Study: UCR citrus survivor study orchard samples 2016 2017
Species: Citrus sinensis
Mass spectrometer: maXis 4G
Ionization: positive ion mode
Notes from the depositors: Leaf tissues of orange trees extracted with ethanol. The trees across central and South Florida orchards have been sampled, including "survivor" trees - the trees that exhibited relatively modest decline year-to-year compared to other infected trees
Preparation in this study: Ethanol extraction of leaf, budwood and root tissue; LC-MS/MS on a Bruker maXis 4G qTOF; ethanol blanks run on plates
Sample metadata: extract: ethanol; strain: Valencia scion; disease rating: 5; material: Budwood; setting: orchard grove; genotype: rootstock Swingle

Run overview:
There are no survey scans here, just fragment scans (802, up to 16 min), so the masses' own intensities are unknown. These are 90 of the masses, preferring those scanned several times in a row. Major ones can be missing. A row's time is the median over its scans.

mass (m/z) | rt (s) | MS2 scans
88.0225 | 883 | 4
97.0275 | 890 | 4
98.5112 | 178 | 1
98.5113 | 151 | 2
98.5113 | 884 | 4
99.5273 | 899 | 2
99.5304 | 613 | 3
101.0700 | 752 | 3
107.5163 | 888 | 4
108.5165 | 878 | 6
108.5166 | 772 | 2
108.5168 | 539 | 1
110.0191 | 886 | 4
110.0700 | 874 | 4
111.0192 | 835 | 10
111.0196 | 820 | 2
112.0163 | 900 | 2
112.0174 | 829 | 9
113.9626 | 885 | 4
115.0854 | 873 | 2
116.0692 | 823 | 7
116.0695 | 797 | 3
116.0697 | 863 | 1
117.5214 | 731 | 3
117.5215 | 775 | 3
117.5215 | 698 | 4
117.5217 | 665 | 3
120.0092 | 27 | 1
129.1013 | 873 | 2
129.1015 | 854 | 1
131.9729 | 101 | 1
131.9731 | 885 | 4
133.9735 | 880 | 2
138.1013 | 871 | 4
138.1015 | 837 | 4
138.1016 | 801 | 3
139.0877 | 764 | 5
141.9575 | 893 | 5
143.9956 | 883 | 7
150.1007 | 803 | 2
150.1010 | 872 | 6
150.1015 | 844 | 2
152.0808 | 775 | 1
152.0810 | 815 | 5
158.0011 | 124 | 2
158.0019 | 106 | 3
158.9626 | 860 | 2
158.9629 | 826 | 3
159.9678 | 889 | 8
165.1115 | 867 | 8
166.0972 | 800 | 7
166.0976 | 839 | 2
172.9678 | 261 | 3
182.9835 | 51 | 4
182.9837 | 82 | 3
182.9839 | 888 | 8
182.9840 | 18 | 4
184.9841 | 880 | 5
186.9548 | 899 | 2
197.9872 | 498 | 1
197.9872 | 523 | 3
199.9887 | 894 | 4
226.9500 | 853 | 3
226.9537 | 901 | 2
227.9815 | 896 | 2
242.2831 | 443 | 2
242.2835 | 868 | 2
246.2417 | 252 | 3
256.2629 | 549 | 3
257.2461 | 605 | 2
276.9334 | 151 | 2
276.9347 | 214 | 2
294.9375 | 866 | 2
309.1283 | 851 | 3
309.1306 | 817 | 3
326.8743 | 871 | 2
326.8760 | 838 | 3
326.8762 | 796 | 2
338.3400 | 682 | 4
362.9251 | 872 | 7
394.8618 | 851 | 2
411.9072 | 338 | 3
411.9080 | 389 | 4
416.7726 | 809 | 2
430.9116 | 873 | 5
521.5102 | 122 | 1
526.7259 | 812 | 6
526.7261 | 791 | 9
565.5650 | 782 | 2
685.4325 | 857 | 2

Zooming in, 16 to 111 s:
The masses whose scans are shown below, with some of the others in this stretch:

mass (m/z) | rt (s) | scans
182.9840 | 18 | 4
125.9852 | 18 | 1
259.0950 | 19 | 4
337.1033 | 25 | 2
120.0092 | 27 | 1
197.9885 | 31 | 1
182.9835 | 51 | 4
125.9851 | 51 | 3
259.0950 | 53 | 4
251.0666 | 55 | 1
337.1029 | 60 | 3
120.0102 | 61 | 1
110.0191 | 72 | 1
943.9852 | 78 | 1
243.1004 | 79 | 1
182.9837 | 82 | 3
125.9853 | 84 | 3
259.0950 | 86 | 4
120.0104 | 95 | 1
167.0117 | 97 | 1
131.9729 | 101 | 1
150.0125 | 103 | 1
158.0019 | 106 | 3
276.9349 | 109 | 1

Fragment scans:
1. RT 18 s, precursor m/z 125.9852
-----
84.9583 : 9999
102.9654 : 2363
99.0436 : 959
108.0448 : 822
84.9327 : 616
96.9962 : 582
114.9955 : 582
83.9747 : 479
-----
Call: Reads as calcium adduct ion (CaC3H4NO2+).

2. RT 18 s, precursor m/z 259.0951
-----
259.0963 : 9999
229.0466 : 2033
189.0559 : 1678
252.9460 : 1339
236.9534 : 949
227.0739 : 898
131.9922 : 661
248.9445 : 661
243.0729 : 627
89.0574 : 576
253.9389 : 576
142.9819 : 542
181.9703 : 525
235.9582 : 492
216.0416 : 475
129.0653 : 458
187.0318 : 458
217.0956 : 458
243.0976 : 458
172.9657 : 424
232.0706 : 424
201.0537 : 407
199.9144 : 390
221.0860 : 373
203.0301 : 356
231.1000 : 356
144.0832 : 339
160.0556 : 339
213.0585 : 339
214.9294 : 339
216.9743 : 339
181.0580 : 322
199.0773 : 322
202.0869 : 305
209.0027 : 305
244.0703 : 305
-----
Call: Composition C15H15O4+; not identified further. A better scan would help confirm this.

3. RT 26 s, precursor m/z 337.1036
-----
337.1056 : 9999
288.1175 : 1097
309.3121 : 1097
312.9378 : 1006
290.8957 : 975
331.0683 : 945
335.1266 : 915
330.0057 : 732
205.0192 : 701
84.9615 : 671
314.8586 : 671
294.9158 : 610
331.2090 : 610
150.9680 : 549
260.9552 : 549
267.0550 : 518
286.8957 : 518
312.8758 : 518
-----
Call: Tentative composition C18H18NaO5+. This ion alone may not settle the call.

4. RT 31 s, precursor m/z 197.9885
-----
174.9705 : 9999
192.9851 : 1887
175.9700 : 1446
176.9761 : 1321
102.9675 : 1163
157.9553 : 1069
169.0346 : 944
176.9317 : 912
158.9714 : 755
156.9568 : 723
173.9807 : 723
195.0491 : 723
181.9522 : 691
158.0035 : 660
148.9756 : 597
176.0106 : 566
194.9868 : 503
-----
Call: Reads as inorganic or metal-containing ion.

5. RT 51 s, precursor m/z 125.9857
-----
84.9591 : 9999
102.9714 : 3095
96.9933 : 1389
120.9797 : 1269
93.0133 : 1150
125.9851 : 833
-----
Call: Reads as calcium adduct ion (CaC3H4NO2+).

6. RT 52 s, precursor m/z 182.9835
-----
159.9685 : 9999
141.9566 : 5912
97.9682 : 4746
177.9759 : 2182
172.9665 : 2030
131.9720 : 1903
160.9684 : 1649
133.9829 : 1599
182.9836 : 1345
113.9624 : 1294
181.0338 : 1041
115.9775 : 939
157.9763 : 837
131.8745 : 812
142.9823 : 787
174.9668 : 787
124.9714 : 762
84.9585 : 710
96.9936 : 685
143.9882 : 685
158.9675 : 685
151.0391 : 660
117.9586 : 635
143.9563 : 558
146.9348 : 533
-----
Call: Reads as inorganic or metal-containing ion. A better scan would help confirm this.

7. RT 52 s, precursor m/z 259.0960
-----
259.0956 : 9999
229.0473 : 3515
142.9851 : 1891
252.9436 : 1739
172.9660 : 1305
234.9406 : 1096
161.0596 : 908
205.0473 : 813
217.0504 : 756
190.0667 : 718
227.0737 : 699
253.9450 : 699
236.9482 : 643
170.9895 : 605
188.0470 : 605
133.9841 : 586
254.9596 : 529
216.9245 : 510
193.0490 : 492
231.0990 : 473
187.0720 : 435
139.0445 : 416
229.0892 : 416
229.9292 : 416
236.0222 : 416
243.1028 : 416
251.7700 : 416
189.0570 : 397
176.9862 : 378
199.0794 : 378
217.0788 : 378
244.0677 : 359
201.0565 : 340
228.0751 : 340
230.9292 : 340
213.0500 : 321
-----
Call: Tentative composition C15H15O4+.

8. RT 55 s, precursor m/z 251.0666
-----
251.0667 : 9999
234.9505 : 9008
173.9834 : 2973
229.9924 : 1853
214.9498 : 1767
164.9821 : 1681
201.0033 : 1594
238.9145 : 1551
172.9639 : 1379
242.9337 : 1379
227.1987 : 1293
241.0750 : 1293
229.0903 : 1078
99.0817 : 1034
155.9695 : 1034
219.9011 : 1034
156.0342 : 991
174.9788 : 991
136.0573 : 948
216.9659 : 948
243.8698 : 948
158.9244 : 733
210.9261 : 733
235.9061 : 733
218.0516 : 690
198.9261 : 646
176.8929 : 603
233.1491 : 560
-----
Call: Tentative composition C14H12NaO3+. This ion alone may not settle the call. Much of the strong signal is not assigned to this ion.

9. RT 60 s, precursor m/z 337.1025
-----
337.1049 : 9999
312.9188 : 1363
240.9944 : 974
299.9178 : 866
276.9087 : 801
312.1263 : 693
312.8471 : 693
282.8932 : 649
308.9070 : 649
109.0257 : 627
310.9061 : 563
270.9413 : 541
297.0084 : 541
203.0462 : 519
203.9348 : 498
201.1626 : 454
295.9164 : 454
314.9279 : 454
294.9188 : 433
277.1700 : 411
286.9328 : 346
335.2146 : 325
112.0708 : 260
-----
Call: Tentative composition C18H18NaO5+. A better scan would help confirm this.

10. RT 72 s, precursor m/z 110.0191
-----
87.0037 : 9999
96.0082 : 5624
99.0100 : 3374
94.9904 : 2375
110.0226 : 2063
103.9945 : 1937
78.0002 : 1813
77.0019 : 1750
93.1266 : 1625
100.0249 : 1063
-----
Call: Reads as inorganic or metal-containing ion.

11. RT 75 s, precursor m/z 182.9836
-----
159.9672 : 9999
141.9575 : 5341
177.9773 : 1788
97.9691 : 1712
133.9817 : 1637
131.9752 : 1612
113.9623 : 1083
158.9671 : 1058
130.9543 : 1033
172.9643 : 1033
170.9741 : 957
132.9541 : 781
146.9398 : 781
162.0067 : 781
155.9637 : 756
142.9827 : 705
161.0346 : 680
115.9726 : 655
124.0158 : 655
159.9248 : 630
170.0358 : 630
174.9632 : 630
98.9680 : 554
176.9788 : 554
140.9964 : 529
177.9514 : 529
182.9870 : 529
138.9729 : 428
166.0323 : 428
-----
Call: Reads as inorganic or metal-containing ion. A better scan would help confirm this.

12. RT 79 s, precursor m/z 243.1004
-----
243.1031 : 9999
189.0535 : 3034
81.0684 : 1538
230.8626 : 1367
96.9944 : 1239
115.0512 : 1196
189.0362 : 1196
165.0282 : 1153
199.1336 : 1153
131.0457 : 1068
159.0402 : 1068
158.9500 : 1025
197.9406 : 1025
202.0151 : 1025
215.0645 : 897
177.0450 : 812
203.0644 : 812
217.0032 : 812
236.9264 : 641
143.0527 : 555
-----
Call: Composition C15H15O3+; not identified further. A better scan would help confirm this.

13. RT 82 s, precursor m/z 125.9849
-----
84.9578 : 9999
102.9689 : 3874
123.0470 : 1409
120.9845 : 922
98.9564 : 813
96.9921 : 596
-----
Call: Reads as calcium adduct ion (CaC3H4NO2+).

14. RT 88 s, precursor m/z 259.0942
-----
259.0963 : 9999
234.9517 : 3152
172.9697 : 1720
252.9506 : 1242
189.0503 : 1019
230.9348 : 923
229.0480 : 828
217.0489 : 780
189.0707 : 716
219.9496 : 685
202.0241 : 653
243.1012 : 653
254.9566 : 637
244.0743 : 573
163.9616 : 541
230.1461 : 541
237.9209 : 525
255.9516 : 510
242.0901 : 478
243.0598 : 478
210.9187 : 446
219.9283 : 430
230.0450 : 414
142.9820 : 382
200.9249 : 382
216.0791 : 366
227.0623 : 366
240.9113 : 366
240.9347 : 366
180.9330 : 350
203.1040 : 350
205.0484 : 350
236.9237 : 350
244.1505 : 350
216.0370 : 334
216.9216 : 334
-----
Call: Composition C15H15O4+; not identified further. A better scan would help confirm this.

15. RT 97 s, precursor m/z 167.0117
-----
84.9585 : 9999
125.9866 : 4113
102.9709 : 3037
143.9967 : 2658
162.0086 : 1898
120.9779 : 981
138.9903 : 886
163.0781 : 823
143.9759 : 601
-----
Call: Reads as inorganic or metal-containing ion.

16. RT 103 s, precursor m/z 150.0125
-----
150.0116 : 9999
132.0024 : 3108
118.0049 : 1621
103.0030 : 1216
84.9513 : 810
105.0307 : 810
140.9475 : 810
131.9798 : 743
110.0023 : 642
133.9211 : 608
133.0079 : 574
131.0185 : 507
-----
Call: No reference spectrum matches. Formula: undetermined. Precursor loses H2O to 132.0024.

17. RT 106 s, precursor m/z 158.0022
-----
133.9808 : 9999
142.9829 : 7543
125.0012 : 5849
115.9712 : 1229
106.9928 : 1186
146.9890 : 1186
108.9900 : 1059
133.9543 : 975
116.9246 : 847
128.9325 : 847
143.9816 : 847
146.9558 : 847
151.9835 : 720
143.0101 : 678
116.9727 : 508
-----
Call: Reads as inorganic or metal-containing ion.

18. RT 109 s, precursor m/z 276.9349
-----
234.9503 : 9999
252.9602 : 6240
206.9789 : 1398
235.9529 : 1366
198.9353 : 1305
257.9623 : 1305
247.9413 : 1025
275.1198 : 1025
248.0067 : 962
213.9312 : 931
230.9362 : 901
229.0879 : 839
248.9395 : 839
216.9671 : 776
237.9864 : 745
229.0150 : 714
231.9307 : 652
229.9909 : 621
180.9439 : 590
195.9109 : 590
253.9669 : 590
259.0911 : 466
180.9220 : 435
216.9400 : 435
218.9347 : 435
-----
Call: Reads as inorganic or metal-containing ion.

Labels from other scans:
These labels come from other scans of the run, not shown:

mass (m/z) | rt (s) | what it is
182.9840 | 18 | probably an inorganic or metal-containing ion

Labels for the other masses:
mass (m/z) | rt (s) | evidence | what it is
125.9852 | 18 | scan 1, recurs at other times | probably a calcium adduct ion (perhaps background, or a peak's tail)
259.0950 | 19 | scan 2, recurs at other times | probably C15H15O4+ (perhaps background, or a peak's tail)
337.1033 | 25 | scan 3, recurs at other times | tentatively C18H18NaO5+ (perhaps background, or a peak's tail)
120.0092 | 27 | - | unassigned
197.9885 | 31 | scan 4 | probably an inorganic or metal-containing ion
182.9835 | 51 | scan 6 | probably an inorganic or metal-containing ion
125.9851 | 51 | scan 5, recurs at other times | probably a calcium adduct ion (perhaps background, or a peak's tail)
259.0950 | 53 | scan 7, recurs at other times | tentatively C15H15O4+ (perhaps background, or a peak's tail)
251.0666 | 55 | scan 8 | tentatively C14H12NaO3+ (the spectrum may be mixed)
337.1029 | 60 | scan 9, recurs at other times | tentatively C18H18NaO5+ (perhaps background, or a peak's tail)
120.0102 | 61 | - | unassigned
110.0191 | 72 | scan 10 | probably an inorganic or metal-containing ion
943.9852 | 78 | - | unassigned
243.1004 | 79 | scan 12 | probably C15H15O3+
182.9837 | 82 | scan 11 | probably an inorganic or metal-containing ion
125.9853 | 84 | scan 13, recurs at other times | probably a calcium adduct ion (perhaps background, or a peak's tail)
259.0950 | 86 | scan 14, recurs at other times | probably C15H15O4+ (perhaps background, or a peak's tail)
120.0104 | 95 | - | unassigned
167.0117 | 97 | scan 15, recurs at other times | probably an inorganic or metal-containing ion (perhaps background, or a peak's tail)
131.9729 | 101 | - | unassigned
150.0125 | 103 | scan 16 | unassigned
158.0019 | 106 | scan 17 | probably an inorganic or metal-containing ion
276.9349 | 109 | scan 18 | probably an inorganic or metal-containing ion